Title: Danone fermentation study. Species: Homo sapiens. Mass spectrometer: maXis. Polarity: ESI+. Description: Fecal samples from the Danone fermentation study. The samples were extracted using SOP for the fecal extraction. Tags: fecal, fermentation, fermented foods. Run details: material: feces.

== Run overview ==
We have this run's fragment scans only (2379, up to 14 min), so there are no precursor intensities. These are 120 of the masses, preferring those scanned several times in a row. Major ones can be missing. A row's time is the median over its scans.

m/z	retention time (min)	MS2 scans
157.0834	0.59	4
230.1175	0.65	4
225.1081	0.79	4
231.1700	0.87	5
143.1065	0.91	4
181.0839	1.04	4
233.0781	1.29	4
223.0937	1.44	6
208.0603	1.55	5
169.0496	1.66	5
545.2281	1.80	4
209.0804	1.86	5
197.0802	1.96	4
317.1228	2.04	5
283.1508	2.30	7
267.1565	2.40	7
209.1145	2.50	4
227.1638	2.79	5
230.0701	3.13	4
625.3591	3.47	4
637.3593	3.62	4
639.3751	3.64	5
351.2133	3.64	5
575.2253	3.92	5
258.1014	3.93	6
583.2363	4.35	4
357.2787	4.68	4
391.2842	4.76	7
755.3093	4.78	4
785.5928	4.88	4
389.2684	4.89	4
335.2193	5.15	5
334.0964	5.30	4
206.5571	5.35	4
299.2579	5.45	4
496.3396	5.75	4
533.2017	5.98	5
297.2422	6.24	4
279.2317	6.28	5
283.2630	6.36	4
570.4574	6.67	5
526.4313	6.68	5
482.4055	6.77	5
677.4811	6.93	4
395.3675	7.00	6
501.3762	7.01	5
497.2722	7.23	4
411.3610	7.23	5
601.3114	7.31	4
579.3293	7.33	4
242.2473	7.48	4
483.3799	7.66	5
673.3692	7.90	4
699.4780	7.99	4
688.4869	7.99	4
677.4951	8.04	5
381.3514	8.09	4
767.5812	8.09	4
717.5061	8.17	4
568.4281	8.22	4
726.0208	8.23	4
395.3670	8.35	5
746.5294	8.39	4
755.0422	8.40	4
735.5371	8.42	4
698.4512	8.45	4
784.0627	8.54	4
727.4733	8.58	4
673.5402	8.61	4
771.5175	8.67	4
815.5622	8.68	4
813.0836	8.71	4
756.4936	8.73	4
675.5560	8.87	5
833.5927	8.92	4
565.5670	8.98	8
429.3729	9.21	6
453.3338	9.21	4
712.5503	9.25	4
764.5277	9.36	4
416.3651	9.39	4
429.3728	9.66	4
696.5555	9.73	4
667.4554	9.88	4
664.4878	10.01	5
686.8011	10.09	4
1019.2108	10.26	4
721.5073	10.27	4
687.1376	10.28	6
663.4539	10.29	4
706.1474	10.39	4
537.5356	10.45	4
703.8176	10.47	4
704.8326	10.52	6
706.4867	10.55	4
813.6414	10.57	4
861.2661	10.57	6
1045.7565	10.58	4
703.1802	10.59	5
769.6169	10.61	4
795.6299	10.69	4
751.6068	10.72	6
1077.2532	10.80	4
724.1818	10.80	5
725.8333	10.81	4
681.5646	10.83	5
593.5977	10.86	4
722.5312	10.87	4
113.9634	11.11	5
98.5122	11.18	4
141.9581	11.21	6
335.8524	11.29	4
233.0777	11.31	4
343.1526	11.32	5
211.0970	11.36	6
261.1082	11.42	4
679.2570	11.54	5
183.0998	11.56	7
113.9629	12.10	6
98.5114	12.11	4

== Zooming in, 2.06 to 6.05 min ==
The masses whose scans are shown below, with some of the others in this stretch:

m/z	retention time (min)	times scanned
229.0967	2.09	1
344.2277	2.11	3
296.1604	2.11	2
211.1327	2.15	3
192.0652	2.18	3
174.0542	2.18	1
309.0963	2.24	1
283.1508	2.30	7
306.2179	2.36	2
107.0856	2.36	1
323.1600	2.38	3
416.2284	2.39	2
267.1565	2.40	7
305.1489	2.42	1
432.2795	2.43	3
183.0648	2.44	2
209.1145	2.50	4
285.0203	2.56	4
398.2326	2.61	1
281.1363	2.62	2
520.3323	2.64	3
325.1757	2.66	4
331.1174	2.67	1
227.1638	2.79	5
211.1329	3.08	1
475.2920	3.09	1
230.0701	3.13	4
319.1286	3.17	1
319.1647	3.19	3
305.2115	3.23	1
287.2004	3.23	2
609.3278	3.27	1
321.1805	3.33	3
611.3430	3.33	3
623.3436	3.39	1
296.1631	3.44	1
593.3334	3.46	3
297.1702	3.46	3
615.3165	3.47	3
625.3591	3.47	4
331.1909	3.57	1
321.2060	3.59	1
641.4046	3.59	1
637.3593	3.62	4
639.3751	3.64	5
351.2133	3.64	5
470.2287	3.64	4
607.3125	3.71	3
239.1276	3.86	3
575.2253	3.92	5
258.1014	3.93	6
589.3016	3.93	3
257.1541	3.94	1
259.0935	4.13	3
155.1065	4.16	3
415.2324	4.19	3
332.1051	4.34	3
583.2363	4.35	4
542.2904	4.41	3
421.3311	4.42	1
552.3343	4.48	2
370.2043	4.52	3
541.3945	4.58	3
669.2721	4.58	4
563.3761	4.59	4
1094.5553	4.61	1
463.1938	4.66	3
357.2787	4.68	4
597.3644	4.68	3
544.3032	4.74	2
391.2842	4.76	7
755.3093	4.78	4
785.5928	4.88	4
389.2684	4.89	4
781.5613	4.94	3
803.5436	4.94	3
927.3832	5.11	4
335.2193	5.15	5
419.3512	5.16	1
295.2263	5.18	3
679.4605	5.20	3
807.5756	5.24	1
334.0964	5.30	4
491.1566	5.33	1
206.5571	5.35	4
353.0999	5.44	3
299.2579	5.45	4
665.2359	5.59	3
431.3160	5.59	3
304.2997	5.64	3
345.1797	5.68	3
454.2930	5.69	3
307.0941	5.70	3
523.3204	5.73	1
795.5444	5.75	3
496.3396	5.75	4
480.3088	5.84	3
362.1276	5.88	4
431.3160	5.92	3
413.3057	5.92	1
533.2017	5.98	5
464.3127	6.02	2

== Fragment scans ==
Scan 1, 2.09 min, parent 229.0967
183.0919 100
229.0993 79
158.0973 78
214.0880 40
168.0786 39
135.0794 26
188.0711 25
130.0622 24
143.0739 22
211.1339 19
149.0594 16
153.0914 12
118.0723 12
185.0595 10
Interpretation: Precursor loses CH2O2 to 183.0919. No formula scored well. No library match.

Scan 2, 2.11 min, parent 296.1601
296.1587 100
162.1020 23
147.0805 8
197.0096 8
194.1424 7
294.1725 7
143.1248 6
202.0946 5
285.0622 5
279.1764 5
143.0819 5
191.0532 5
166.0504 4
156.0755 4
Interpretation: Fragments with one fitting formula: 162.1020 C9H12N3+, 143.0819 C6H11N2O2+. No formula scored well. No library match.

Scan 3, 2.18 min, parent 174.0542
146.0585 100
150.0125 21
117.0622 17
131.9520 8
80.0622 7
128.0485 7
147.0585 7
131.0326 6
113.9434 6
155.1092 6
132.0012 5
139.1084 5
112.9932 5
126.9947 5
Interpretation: Ion formula probably C10H8NO2+. A better scan would help confirm this.

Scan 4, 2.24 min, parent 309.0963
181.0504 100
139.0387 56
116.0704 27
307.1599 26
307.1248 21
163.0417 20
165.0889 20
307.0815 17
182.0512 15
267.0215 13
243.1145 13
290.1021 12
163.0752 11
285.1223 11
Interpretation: Ion formula probably C15H17O7+.

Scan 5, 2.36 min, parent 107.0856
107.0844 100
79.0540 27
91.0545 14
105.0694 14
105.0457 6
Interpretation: Composition C8H11+; not identified further.
Peak formulas, by exact mass:
- 79.0540 C6H7+ (loss of C2H4)
- 91.0545 C7H7+ (loss of CH4)
- 107.0844 precursor

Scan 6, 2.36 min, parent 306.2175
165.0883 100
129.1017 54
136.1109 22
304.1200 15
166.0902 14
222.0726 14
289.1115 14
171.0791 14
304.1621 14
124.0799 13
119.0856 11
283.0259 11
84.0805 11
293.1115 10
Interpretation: Fragments with one fitting formula: 129.1017 C6H13N2O+, 119.0856 C9H11+, 84.0805 C5H10N+. No formula scored well. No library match.

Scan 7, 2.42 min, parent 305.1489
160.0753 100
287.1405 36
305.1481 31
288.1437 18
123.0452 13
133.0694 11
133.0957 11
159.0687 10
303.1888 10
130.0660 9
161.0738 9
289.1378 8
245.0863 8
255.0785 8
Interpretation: Ion formula probably C16H21N2O4+.
Peak formulas, by exact mass:
- 160.0753 C10H10NO+
- 305.1481 precursor

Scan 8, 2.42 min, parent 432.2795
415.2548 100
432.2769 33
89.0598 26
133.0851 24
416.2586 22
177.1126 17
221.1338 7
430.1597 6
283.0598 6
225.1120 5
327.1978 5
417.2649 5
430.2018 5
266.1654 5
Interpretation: Composition C18H42NO10+; not identified further. Another ion of the same compound would help confirm this.
Peak formulas, by exact mass:
- 89.0598 C4H9O2+
- 133.0851 C6H13O3+
- 177.1126 C8H17O4+
- 225.1120 C12H17O4+
- 415.2548 C18H39O10+ (loss of NH3)
- 432.2769 precursor

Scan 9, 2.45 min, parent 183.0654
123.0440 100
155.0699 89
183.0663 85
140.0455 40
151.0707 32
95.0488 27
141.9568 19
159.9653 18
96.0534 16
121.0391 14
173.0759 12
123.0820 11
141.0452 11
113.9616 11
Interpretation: Ion C9H11O4+, likely [M+H]+ of C9H10O4; structure open.
Chance of each structure for C9H10O4 [M+H]+:
- Syringaldehyde, COc1cc(C=O)cc(OC)c1O: 35%
- 2-hydroxy-4,6-dimethoxybenzaldehyde, COc1cc(O)c(C=O)c(OC)c1: 6%
- COC1=C(OC)C2OC2(C=O)C=C1: 6%
- other: 53%
Peak formulas, by exact mass:
- 95.0488 C6H7O+ (loss of C3H4O3)
- 123.0440 C7H7O2+ (loss of C2H4O2)
- 155.0699 C8H11O3+ (loss of CO)
- 183.0663 precursor

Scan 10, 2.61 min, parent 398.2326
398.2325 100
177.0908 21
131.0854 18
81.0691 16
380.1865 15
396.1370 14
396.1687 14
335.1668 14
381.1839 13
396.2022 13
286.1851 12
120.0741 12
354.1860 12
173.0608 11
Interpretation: Ion formula probably C24H32NO4+.

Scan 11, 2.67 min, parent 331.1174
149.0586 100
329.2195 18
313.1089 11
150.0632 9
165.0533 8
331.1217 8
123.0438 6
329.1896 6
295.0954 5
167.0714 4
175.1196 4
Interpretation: Ion formula probably C18H19O6+. A better scan would help confirm this.
Peak formulas, by exact mass:
- 123.0438 C7H7O2+
- 149.0586 C9H9O2+
- 295.0954 C18H15O4+ (loss of 2 H2O)

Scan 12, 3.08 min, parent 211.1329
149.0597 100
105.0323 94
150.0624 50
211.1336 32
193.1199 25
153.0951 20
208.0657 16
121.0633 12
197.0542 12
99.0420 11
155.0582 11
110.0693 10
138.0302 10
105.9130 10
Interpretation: Composition C12H19O3+; not identified further.
Peak formulas, by exact mass:
- 105.0323 C7H5O+
- 149.0597 C9H9O2+
- 211.1336 precursor

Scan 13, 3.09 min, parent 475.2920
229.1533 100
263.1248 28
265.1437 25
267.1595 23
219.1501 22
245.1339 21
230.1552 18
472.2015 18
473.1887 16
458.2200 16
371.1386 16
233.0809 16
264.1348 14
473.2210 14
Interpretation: Ion formula probably C25H39N4O5+.

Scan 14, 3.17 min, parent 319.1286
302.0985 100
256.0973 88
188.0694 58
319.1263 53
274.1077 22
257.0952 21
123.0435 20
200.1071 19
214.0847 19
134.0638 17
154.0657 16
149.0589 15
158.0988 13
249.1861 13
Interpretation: Precursor loses CH3NO to 274.1077. No formula scored well. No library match.

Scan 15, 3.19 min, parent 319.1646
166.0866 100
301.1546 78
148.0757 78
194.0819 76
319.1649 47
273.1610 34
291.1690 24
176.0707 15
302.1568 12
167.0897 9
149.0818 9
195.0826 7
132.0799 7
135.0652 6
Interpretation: Ion C17H23N2O4+, likely [M+H]+ of C17H22N2O4; structure open.
Peak formulas, by exact mass:
- 132.0799 C9H10N+
- 135.0652 C5H11O4+
- 148.0757 C9H10NO+
- 166.0866 C9H12NO2+
- 176.0707 C10H10NO2+
- 291.1690 C16H23N2O3+ (loss of CO)
- 301.1546 C17H21N2O3+ (loss of H2O)
- 319.1649 precursor

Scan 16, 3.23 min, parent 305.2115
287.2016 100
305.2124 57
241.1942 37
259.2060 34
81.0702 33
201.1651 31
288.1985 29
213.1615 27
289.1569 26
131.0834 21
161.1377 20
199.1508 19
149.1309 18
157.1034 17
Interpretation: Composition C19H29O3+; not identified further.

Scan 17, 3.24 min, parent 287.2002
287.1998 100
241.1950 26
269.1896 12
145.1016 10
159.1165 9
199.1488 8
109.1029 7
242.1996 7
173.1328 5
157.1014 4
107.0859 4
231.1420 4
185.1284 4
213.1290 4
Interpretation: Composition C19H27O2+; not identified further.
Peak formulas, by exact mass:
- 107.0859 C8H11+
- 145.1016 C11H13+
- 157.1014 C12H13+
- 159.1165 C12H15+
- 173.1328 C13H17+
- 241.1950 C18H25+ (loss of CH2O2)
- 269.1896 C19H25O+ (loss of H2O)
- 287.1998 precursor

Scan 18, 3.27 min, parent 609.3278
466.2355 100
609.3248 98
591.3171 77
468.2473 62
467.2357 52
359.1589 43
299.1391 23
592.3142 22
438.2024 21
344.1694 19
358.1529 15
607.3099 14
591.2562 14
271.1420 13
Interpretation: Ion C33H45N4O7+, likely [M+H]+ of C33H44N4O7; structure open. Likely class: Tetrapyrroles and derivatives.
Peak formulas, by exact mass:
- 271.1420 C13H21NO5+•
- 299.1391 C17H19N2O3+
- 344.1694 C16H26NO7+
- 358.1529 C19H22N2O5+•
- 359.1589 C19H23N2O5+
- 438.2024 C24H28N3O5+
- 466.2355 C31H32NO3+
- 468.2473 C26H34N3O5+
- 591.3171 C33H43N4O6+ (loss of H2O)
- 609.3248 precursor

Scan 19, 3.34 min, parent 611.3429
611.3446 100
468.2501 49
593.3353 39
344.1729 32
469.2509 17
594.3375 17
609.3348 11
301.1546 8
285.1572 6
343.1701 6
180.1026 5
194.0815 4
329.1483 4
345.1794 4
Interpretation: Ion C33H47N4O7+, likely [M+H]+ of C33H46N4O7; structure open. Likely class: Tetrapyrroles and derivatives.
Chance of each structure for C33H46N4O7 [M+H]+:
- CCC1C(C=C2NC(Cc3[nH]c(CC4NC(=O)C(C(C)O)=C4C)c(C)c3CCC(=O)O)=C(CCC(=O)O)C2C)NC(=O)C1C: 6%
- CC=C1C(O)NC(Cc2[nH]c(C=c3[nH]c(=C(O)C4NC(=O)C(C)C4CC)c(C)c3CCC(=O)O)c(CCC(=O)O)c2C)C1C: 6%
- other: 88%
Peak formulas, by exact mass:
- 180.1026 C10H14NO2+
- 194.0815 C10H12NO3+
- 285.1572 C14H23NO5+•
- 301.1546 C17H21N2O3+
- 329.1483 C18H21N2O4+
- 344.1729 C19H24N2O4+•
- 345.1794 C19H25N2O4+
- 611.3446 precursor

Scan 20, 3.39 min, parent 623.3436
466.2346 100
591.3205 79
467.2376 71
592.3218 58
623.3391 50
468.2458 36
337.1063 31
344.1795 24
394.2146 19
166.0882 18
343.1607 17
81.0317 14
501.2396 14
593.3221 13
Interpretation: No formula scored well. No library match.

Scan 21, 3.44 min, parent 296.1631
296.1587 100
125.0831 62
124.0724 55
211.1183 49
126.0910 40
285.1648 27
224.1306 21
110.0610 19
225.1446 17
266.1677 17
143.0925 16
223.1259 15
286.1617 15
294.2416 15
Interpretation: Fragments with one fitting formula: 126.0910 C7H12NO+. No formula scored well. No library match.

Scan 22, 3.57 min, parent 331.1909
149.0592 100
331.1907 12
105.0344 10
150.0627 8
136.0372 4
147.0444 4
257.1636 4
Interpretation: Ion formula probably C20H27O4+.
Peak formulas, by exact mass:
- 147.0444 C9H7O2+
- 149.0592 C9H9O2+
- 331.1907 precursor

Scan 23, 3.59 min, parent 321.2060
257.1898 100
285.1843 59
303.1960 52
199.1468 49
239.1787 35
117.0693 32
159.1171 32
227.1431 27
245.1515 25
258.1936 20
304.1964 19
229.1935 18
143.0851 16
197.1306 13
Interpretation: Ion C19H29O4+, likely [M+H]+ of C19H28O4; structure open.
Peak formulas, by exact mass:
- 117.0693 C9H9+
- 143.0851 C11H11+
- 159.1171 C12H15+
- 227.1431 C16H19O+
- 239.1787 C18H23+
- 257.1898 C18H25O+ (loss of CH2O2 + H2O)
- 285.1843 C19H25O2+ (loss of 2 H2O)
- 303.1960 C19H27O3+ (loss of H2O)

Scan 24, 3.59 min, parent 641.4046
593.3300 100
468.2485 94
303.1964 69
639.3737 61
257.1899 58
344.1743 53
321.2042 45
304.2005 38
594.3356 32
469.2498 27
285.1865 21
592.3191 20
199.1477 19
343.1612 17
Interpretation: Appears at about the same time as scan 23, and together they fit one molecule, C19H28O4, as [M+H]+ there and [2M+H]+ here. So this ion is probably C38H57O8+.

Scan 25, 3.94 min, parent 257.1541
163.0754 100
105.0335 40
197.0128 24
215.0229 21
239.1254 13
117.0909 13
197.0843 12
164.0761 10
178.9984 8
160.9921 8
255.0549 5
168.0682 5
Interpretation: Ranked ion formulas (unconfirmed): C17H21O2+ 0.27. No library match.

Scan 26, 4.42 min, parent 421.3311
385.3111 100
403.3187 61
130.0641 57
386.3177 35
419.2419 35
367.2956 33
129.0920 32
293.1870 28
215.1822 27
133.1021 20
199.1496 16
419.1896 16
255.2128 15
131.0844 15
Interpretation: Composition C26H45O4+; not identified further.

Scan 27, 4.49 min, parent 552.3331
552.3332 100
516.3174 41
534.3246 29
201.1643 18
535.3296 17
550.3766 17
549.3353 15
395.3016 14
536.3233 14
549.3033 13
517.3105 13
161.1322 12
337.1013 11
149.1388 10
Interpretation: Fragments with one fitting formula: 161.1322 C12H17+, 149.1388 C5H17N4O+. No formula scored well. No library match.

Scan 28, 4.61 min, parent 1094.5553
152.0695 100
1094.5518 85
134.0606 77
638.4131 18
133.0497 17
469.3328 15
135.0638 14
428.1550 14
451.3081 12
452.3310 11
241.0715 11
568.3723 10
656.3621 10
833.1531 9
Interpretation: Ion formula probably C55H84NO21+. This spectrum alone may not be enough to confirm it.
Chance of each structure for C55H83NO21 [M+H]+:
- avenacin A-1, CNc1ccccc1C(=O)OC1CC2(C)C(O)CC3(C)C4(C)CCC5C(C)(CO)C(OC6OCC(OC7OC(CO)C(O)C(O)C7O)C(O)C6OC6OC(CO)C(O)C(O)C6O)CCC5(C)C4CC4OC43C2CC1(C)C=O: 30%
- CNc1ccccc1C(=O)OC1CC2(C)CCC3(C)C4(C)CCC5C(C)(CO)C(OC6OCC(OC7OC(CO)C(O)C(O)C7O)C(O)C6OC6OC(CO)C(O)C(O)C6O)CCC5(C)C4CC4OC43C2(O)CC1(C)C=O: 6%
- CNc1ccc(C(=O)OC2CC3(C)CCC4(C)C5(C)CCC6C(C)(CO)C(OC7OCC(OC8OC(CO)C(O)C(O)C8O)C(O)C7OC7OC(CO)C(O)C(O)C7O)CCC6(C)C5CC5OC54C3(O)CC2(C)C=O)cc1: 5%
- other: 59%
Peak formulas, by exact mass:
- 133.0497 C5H9O4+
- 134.0606 C8H8NO+
- 152.0695 C8H10NO2+
- 428.1550 C19H26NO10+
- 451.3081 C29H41NO3+•
- 452.3310 C33H42N+
- 469.3328 C33H43NO+•
- 656.3621 C33H54NO12+
- 1094.5518 precursor

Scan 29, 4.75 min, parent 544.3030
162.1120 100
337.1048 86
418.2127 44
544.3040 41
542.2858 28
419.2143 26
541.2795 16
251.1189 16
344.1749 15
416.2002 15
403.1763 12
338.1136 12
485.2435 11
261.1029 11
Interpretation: Fragments with one fitting formula: 162.1120 C7H16NO3+. No formula scored well. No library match.

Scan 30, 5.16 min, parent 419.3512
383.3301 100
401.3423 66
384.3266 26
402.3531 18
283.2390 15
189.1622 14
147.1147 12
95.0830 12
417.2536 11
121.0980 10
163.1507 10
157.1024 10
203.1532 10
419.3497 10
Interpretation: Composition C27H47O3+; not identified further.
Peak formulas, by exact mass:
- 383.3301 C27H43O+ (loss of 2 H2O)
- 401.3423 C27H45O2+ (loss of H2O)
- 419.3497 precursor

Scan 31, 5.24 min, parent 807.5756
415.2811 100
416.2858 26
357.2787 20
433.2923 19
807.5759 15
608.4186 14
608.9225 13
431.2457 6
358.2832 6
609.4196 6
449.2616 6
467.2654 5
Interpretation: Composition C48H80NaO8+; not identified further.
Peak formulas, by exact mass:
- 357.2787 C24H37O2+
- 415.2811 C24H40NaO4+
- 433.2923 C24H42NaO5+
- 807.5759 precursor

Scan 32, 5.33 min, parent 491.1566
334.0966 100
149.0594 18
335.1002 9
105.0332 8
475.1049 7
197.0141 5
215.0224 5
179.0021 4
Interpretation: Ranked ion formulas (unconfirmed): C20H28N4NaO7S+ 0.08. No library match.

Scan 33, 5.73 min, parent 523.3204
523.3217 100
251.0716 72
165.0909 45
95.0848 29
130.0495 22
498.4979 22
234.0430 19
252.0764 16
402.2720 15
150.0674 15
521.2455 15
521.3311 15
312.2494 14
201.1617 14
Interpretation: Fragments with one fitting formula: 165.0909 C10H13O2+, 130.0495 C5H8NO3+, 95.0848 C7H11+. No formula scored well. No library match.

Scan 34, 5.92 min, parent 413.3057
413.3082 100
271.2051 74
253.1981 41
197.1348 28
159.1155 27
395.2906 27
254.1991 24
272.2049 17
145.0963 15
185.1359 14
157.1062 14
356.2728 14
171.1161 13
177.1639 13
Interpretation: Fragments with one fitting formula: 171.1161 C13H15+, 145.0963 C6H13N2O2+. No formula scored well. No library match.

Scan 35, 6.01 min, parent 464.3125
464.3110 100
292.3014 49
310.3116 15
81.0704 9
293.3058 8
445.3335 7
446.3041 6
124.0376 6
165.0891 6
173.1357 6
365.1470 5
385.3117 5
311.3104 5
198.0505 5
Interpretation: Composition C23H47NO6P+; not identified further.

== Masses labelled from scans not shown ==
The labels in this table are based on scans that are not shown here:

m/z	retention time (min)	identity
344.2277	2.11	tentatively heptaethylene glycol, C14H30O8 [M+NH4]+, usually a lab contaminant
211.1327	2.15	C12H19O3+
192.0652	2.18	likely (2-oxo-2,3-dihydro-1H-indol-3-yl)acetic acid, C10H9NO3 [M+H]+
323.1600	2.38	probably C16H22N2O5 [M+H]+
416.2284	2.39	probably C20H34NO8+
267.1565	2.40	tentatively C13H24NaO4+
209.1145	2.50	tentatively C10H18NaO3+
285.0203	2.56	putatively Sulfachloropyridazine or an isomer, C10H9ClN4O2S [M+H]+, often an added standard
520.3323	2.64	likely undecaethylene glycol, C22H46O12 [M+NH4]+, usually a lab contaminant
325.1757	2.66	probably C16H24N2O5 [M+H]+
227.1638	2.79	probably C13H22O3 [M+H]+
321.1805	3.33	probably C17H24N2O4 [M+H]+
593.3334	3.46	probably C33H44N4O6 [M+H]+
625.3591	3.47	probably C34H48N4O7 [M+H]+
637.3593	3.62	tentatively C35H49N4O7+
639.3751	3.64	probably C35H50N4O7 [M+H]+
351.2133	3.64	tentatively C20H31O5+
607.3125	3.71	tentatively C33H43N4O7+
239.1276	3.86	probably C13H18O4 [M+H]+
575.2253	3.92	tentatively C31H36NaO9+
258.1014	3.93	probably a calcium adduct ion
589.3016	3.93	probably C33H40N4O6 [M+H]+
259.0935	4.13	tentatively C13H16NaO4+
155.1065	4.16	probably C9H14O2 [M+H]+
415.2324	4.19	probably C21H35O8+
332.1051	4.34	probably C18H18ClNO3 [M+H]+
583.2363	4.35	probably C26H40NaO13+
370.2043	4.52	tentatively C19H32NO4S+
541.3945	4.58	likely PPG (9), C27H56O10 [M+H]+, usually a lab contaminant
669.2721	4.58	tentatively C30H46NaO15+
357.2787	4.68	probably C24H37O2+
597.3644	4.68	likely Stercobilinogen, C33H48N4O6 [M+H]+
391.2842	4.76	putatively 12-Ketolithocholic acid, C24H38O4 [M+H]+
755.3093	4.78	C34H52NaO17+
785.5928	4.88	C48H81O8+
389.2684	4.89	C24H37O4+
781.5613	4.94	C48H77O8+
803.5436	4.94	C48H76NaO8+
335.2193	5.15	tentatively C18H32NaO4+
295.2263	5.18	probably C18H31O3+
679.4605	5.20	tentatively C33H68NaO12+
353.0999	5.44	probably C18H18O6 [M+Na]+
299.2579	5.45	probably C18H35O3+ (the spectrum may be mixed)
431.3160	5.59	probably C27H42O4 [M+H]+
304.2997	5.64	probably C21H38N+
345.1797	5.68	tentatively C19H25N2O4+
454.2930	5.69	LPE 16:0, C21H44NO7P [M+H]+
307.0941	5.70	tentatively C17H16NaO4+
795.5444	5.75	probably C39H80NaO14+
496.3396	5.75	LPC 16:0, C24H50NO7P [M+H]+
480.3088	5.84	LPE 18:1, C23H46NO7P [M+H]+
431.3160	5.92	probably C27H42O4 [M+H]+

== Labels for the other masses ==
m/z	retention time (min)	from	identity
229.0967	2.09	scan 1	unknown
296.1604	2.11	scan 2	unknown
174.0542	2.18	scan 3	tentatively C10H8NO2+
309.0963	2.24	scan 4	tentatively C15H17O7+
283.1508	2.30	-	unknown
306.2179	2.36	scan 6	unknown
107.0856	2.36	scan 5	C8H11+
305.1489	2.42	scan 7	tentatively C16H21N2O4+
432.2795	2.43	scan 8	probably C18H42NO10+
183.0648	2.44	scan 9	probably C9H10O4 [M+H]+
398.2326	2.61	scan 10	tentatively C24H32NO4+
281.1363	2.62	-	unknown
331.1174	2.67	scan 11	tentatively C18H19O6+
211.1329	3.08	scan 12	C12H19O3+
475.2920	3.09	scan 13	tentatively C25H39N4O5+
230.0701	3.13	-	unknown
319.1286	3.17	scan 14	unknown
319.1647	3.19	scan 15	probably C17H22N2O4 [M+H]+
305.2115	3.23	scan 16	probably C19H29O3+
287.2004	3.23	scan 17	C19H27O2+
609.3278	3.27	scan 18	probably C33H44N4O7 [M+H]+
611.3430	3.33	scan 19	probably C33H46N4O7 [M+H]+
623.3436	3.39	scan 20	unknown
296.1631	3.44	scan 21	unknown
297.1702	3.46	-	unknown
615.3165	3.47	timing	probably [M+Na]+ of the molecule that gives 593.3334 (C33H44N4O6)
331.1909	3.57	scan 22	tentatively C20H27O4+
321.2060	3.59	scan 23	probably C19H28O4 [M+H]+
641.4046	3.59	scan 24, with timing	probably [2M+H]+ of the molecule that gives 321.2060 (C19H28O4)
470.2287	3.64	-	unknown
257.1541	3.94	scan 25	unknown
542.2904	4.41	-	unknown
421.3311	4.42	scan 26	probably C26H45O4+
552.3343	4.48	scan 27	unknown
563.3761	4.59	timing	probably [M+Na]+ of the molecule that gives 541.3945 (likely PPG (9)), usually a lab contaminant
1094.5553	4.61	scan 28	tentatively C55H84NO21+
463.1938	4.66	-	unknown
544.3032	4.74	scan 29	unknown
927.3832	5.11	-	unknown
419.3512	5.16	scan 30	C27H47O3+
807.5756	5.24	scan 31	C48H80NaO8+
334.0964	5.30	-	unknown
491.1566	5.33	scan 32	unknown
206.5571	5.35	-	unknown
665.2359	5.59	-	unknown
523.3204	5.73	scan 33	unknown
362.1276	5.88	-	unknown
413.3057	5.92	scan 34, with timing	probably [M+H-H2O]+ of the molecule that gives 431.3160 (C27H42O4)
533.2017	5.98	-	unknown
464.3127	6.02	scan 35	probably C23H47NO6P+

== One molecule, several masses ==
- At 3.46 min, 2 masses probably come from one molecule, C33H44N4O6: 593.3334 [M+H]+ and 615.3165 [M+Na]+.
- At 3.59 min, 2 masses probably come from one molecule, C19H28O4: 321.2060 [M+H]+ and 641.4046 [2M+H]+.
- At 4.58 min, 2 masses probably come from one molecule, likely PPG (9) (C27H56O10), usually a lab contaminant: 541.3945 [M+H]+ and 563.3761 [M+Na]+.
- At 5.92 min, 2 masses probably come from one molecule, C27H42O4: 431.3160 [M+H]+ and 413.3057 [M+H-H2O]+.